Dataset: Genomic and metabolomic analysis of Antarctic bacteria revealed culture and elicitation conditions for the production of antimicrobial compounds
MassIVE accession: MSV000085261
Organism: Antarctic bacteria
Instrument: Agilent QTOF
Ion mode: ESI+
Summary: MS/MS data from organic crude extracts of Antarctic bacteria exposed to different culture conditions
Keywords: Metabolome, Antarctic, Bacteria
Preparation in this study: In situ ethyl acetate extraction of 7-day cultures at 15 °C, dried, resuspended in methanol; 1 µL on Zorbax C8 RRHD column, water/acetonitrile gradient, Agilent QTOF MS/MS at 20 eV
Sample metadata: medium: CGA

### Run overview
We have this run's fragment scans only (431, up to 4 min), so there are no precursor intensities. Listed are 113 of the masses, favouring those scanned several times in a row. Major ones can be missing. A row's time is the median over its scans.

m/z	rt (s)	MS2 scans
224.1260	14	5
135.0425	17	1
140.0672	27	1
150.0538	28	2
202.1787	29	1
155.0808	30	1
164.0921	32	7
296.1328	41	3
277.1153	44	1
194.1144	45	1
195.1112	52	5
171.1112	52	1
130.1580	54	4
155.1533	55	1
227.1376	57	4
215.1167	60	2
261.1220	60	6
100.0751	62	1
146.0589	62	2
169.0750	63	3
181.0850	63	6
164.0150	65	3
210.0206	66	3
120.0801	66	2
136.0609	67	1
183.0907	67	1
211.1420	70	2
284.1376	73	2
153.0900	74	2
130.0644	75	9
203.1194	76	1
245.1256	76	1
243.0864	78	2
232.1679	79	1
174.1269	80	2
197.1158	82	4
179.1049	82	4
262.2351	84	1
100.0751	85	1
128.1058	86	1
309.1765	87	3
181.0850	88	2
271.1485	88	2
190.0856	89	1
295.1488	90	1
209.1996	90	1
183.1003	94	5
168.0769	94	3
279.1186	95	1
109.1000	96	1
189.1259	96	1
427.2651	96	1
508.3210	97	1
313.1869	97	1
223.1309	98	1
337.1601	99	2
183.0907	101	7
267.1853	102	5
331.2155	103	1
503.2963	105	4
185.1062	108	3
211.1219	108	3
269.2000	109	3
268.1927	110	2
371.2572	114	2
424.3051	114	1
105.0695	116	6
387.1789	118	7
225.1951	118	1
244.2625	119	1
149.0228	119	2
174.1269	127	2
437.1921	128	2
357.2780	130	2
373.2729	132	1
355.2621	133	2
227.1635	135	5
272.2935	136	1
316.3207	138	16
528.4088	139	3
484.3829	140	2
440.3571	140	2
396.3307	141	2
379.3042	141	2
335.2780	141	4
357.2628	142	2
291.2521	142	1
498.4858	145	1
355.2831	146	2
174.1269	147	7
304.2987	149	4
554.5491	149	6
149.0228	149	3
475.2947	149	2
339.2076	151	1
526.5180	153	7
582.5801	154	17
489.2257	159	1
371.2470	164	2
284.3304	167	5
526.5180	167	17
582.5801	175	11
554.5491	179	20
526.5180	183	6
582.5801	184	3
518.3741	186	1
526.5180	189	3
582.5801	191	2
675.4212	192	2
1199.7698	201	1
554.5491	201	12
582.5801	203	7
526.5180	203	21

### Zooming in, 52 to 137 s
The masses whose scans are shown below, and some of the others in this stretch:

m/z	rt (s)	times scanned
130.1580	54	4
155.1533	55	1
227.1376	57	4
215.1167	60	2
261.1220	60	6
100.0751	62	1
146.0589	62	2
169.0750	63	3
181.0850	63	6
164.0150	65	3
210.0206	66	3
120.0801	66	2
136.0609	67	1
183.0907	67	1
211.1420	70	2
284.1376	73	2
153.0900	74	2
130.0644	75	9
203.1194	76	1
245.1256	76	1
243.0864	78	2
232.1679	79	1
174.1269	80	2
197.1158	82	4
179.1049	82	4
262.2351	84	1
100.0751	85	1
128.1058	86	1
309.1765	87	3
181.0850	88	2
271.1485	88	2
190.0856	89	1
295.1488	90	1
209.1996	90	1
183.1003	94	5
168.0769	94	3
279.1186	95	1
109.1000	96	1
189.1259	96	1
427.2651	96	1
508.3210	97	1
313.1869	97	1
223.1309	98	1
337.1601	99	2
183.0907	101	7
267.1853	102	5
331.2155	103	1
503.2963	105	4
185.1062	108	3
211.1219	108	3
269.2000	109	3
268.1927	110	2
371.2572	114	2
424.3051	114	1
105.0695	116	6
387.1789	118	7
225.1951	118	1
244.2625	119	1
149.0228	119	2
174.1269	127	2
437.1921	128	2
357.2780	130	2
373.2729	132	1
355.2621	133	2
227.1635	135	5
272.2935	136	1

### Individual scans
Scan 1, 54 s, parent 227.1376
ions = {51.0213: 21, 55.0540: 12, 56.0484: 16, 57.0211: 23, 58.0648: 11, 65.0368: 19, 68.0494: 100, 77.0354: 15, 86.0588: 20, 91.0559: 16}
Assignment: C11H19N2O3+; most likely C11H18N2O3 as [M+H]+. No structure assigned. A better scan would help confirm this. (p = 0.91).
Possible structures for C11H18N2O3 [M+H]+ (probability): CC(C)CC1NC(=O)C2C(O)CCN2C1=O (0.09) | cyclo(L-Leu-L-4-Hyp), CC(C)CC1NC(=O)C2CC(O)CN2C1=O (0.08) | CCC(C)C1NC(=O)C2C(O)CCN2C1=O (0.06) | CCC(C)C1NC(=O)C2CC(O)CN2C1=O (0.03) | not listed (0.74)
Peak assignments: 86.0588 C4H8NO+ | 68.0494 C4H6N+ | 65.0368 C5H5+ | 58.0648 C3H8N+ | 56.0484 C3H6N+ | 55.0540 C4H7+ | 51.0213 C4H3+

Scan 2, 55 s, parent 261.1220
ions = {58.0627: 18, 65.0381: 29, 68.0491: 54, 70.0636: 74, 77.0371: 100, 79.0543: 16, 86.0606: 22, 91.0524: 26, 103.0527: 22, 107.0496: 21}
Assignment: Tentatively cyclo(tyrosyl-prolyl), O=C1NC(Cc2ccc(O)cc2)C(=O)N2CCCC12 or a related isomer (C14H16N2O3, [M+H]+). (p = 0.63). Likely class: Carboxylic acids and derivatives.
Peak assignments: 107.0496 C7H7O+ | 103.0527 C8H7+ | 91.0524 C7H7+ | 86.0606 C4H8NO+ | 79.0543 C6H7+ | 77.0371 C6H5+ | 70.0636 C4H8N+ | 68.0491 C4H6N+ | 65.0381 C5H5+

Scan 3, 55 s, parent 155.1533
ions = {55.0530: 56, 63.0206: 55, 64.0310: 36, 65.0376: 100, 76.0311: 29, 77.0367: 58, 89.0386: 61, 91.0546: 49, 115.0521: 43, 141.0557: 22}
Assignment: Composition C9H19N2+; not identified further. A better scan would help confirm this. Much of the strong signal is not assigned to this ion.

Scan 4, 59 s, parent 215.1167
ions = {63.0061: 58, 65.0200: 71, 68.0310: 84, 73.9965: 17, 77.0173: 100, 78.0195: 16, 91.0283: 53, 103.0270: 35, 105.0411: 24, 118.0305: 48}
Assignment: Best ion formula, uncertain: C13H15N2O+. A better scan would help confirm this. Much of the strong signal is not assigned to this ion.

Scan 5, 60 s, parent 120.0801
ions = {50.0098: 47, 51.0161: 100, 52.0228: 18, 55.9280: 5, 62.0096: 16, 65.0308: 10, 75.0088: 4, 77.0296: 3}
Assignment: Best ion formula, uncertain: C8H10N+. Much of the strong signal is not assigned to this ion.

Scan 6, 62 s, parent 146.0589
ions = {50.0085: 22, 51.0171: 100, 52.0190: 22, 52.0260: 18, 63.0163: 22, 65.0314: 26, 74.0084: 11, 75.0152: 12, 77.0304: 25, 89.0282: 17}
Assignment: Composition C9H8NO+; not identified further. Much of the strong signal is not assigned to this ion.

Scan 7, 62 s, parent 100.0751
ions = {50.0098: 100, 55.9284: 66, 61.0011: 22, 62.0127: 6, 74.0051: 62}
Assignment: Composition C5H10NO+; not identified further. Much of the strong signal is not assigned to this ion.

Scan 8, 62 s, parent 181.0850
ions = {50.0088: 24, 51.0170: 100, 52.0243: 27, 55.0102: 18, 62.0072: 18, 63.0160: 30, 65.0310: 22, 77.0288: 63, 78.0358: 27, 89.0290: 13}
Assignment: Best ion formula, uncertain: C10H13O3+. Much of the strong signal is not assigned to this ion.

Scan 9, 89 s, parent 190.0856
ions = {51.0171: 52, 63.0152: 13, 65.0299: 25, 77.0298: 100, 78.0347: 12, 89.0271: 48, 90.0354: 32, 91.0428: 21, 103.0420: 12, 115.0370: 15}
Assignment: Composition C11H12NO2+; not identified further. A better scan would help confirm this. Much of the strong signal is not assigned to this ion.

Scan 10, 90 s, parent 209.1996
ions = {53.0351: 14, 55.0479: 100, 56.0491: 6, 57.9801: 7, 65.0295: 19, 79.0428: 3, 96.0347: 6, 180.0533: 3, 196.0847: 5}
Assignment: Best ion formula, uncertain: C13H25N2+. A better scan would help confirm this. Much of the strong signal is not assigned to this ion.

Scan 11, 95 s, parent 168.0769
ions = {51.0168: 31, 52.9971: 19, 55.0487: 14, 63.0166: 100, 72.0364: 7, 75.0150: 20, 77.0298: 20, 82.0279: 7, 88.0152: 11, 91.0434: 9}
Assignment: Best ion formula, uncertain: C7H10N3O2+. A better scan would help confirm this. Much of the strong signal is not assigned to this ion.

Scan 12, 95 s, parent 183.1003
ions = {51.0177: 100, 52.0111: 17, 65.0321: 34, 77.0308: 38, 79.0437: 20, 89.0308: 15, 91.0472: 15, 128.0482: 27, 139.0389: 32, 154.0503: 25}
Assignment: Composition C10H15O3+; not identified further. A better scan would help confirm this. Much of the strong signal is not assigned to this ion.

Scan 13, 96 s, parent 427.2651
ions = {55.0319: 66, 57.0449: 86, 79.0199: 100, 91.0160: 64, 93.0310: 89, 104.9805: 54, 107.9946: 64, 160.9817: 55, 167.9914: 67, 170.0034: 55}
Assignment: Low-mass fragments fit 57.0449 C2H5N2+.

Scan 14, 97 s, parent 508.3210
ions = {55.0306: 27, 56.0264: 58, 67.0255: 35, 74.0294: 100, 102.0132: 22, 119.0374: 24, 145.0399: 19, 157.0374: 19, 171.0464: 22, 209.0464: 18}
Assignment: Unknown.

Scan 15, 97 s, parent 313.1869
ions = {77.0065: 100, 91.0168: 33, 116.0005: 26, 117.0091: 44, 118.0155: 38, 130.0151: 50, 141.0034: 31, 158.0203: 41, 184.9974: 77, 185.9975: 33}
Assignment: Best ion formula, uncertain: C19H25N2O2+. A better scan would help confirm this. Much of the strong signal is not assigned to this ion.

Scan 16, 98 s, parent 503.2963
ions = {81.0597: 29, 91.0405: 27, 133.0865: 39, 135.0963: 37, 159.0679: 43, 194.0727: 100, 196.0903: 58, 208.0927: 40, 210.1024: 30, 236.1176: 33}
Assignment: Best ion formula, uncertain: C29H43O7+. Another ion of the same compound would help confirm this. Much of the strong signal is not assigned to this ion.

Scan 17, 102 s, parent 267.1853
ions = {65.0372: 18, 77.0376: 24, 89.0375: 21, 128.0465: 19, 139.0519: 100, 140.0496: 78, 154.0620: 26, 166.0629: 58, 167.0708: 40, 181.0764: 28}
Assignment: Probably not a sample metabolite as such: calcium adduct ion, CaC14H29NO+. (p = 0.55)

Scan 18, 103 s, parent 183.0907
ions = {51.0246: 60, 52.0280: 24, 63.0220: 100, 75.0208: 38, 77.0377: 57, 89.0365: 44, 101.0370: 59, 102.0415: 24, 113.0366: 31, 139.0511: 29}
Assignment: Composition C12H11N2+; not identified further. A better scan would help confirm this. Much of the strong signal is not assigned to this ion.

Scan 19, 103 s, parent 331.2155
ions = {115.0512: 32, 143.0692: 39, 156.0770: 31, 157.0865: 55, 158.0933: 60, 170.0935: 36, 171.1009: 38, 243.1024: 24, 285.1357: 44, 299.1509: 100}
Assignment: Best ion formula, uncertain: C23H27N2+. A better scan would help confirm this. Much of the strong signal is not assigned to this ion.

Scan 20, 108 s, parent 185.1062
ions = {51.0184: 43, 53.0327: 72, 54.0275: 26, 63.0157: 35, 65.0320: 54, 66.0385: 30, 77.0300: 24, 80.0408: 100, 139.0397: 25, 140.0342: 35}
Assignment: Composition C12H13N2+; not identified further. A better scan would help confirm this. Much of the strong signal is not assigned to this ion.

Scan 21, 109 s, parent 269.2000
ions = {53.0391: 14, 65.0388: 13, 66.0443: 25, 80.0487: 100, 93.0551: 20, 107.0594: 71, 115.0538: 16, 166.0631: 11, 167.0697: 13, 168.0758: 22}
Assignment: C18H25N2+; most likely C18H24N2 as [M+H]+. No structure assigned. A better scan would help confirm this. (p = 0.93).
Possible structures for C18H24N2 [M+H]+ (probability): 6PPD, CC(C)CC(C)Nc1ccc(Nc2ccccc2)cc1 (0.22) | 4-N-hexan-2-yl-1-N-phenylbenzene-1,4-diamine, CCCCC(C)Nc1ccc(Nc2ccccc2)cc1 (0.11) | not listed (0.67)
Peak assignments: 115.0538 C9H7+ | 107.0594 C6H7N2+ | 80.0487 C5H6N+ | 65.0388 C5H5+ | 53.0391 C4H5+

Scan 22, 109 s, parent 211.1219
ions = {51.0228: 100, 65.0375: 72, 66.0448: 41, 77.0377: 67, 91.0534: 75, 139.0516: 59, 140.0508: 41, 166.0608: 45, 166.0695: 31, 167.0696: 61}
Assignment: C14H15N2+; most likely C14H14N2 as [M+H]+. No structure assigned. (p = 0.88).
Possible structures for C14H14N2 [M+H]+ (probability): N,N-diphenylaziridin-1-amine, c1ccc(N(c2ccccc2)N2CC2)cc1 (0.07) | 2-ethenyl-1,1-diphenylhydrazine, C=CNN(c1ccccc1)c1ccccc1 (0.05) | not listed (0.88)
Peak assignments: 91.0534 C7H7+ | 77.0377 C6H5+ | 65.0375 C5H5+ | 51.0228 C4H3+

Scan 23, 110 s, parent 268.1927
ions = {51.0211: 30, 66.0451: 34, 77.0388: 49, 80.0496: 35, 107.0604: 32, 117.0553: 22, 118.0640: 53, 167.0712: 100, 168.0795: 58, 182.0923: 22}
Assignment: Low-mass fragments fit 80.0496 C5H6N+, 77.0388 C6H5+.

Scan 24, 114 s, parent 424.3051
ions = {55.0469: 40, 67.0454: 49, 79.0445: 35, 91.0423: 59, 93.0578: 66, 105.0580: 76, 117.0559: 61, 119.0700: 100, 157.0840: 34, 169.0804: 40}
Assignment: Best ion formula, uncertain: C24H42NO5+. (p = 0.68).
Peak assignments: 157.0840 C8H13O3+ | 119.0700 C5H11O3+

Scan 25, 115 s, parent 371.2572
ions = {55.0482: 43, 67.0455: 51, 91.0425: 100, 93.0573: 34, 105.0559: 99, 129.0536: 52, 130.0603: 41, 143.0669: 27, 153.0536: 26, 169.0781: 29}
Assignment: Composition C24H35O3+; not identified further. A better scan would help confirm this. Much of the strong signal is not assigned to this ion.

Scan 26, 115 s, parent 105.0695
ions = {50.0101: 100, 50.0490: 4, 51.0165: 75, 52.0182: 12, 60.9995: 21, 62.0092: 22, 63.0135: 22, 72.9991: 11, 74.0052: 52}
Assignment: Composition C8H9+; not identified further. Much of the strong signal is not assigned to this ion.

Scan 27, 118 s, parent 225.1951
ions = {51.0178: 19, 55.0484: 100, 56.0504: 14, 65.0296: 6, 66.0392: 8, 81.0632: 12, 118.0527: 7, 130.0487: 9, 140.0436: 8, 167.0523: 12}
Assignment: Best ion formula, uncertain: C13H25N2O+. A better scan would help confirm this. Much of the strong signal is not assigned to this ion.

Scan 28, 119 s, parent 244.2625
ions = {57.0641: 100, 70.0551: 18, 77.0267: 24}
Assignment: Best ion formula, uncertain: C15H34NO+. Much of the strong signal is not assigned to this ion.

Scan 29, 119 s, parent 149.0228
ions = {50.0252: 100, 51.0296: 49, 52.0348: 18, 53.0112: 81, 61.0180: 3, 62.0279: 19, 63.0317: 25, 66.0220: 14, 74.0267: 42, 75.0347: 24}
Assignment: Best ion formula, uncertain: C8H5O3+. Much of the strong signal is not assigned to this ion.

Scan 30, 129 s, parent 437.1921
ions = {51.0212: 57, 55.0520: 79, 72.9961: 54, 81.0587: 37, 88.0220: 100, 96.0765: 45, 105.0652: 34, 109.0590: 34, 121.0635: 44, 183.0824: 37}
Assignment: Best ion formula, uncertain: C24H30NaO6+. A better scan would help confirm this. Much of the strong signal is not assigned to this ion.

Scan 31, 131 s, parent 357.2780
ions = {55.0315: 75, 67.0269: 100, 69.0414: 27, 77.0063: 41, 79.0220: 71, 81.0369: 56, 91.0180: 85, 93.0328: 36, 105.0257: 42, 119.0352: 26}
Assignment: Unknown.

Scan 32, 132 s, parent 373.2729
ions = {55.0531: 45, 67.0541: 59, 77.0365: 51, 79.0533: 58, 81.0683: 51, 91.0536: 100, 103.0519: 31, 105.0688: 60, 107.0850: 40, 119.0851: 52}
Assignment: C24H37O3+; most likely C24H36O3 as [M+H]+. No structure assigned. (p = 0.75). Likely class: Steroids and steroid derivatives.
Peak assignments: 119.0851 C9H11+ | 107.0850 C8H11+ | 105.0688 C8H9+ | 91.0536 C7H7+ | 81.0683 C6H9+ | 79.0533 C6H7+ | 67.0541 C5H7+ | 55.0531 C4H7+

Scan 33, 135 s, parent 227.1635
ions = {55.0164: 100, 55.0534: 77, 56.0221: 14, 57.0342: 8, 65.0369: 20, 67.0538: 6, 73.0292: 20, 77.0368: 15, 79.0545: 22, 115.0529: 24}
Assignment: C13H23O3+; most likely C13H22O3 as [M+H]+. No structure assigned. (p = 0.89).
Possible structures for C13H22O3 [M+H]+ (probability): 8-ethenoxyoctyl prop-2-enoate, C=COCCCCCCCCOC(=O)C=C (0.12) | not listed (0.88)
Peak assignments: 115.0529 C9H7+ | 79.0545 C6H7+ | 77.0368 C6H5+ | 73.0292 C3H5O2+ | 67.0538 C5H7+ | 65.0369 C5H5+ | 57.0342 C3H5O+ | 55.0534 C4H7+ | 55.0164 C3H3O+

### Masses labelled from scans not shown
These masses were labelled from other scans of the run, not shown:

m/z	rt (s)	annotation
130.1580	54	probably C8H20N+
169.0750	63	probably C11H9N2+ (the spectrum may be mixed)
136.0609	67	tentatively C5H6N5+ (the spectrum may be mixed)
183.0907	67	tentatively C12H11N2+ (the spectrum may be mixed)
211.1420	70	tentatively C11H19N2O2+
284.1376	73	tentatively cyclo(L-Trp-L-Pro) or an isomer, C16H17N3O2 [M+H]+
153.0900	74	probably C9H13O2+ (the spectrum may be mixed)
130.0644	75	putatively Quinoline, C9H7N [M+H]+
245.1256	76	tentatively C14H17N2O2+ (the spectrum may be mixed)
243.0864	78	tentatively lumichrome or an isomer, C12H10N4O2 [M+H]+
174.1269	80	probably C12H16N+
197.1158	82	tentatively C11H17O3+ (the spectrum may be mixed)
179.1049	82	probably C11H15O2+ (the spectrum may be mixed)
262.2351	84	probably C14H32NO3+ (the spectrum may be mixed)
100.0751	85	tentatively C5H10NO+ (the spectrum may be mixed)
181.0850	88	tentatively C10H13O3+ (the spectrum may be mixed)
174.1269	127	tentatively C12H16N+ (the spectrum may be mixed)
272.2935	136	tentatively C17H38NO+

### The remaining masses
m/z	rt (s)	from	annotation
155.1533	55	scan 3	probably C9H19N2+ (the spectrum may be mixed)
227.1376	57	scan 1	probably C11H18N2O3 [M+H]+
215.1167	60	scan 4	tentatively C13H15N2O+ (the spectrum may be mixed)
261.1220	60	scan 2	tentatively cyclo(tyrosyl-prolyl) or an isomer, C14H16N2O3 [M+H]+
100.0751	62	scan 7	probably C5H10NO+ (the spectrum may be mixed)
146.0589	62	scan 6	probably C9H8NO+ (the spectrum may be mixed)
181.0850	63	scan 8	tentatively C10H13O3+ (the spectrum may be mixed)
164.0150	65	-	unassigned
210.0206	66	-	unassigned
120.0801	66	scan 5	tentatively C8H10N+ (the spectrum may be mixed)
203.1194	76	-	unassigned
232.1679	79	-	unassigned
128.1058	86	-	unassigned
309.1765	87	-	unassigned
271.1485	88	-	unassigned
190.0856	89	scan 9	probably C11H12NO2+ (the spectrum may be mixed)
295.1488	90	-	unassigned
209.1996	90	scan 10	tentatively C13H25N2+ (the spectrum may be mixed)
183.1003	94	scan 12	probably C10H15O3+ (the spectrum may be mixed)
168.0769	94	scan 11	tentatively C7H10N3O2+ (the spectrum may be mixed)
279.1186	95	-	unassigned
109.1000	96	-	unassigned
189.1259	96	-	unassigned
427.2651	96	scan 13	unassigned
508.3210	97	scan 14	unassigned
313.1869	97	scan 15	tentatively C19H25N2O2+ (the spectrum may be mixed)
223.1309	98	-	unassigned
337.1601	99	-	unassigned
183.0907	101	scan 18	probably C12H11N2+ (the spectrum may be mixed)
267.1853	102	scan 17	probably a calcium adduct ion
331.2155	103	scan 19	tentatively C23H27N2+ (the spectrum may be mixed)
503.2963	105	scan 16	tentatively C29H43O7+ (the spectrum may be mixed)
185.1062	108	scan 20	probably C12H13N2+ (the spectrum may be mixed)
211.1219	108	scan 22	probably C14H14N2 [M+H]+
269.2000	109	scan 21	probably C18H24N2 [M+H]+
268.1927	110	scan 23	unassigned
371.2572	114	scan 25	probably C24H35O3+ (the spectrum may be mixed)
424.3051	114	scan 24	tentatively C24H42NO5+
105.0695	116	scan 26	probably C8H9+ (the spectrum may be mixed)
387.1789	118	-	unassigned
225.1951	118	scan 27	tentatively C13H25N2O+ (the spectrum may be mixed)
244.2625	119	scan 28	tentatively C15H34NO+ (the spectrum may be mixed)
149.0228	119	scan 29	tentatively C8H5O3+ (the spectrum may be mixed)
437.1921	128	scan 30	tentatively C24H30NaO6+ (the spectrum may be mixed)
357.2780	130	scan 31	unassigned
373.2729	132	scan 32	probably C24H36O3 [M+H]+
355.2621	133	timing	probably [M+H-H2O]+ of the molecule that gives 373.2729 (C24H36O3)
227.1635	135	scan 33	probably C13H22O3 [M+H]+

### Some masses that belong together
- At 132 s, 2 masses probably come from one molecule, C24H36O3: 373.2729 [M+H]+ and 355.2621 [M+H-H2O]+.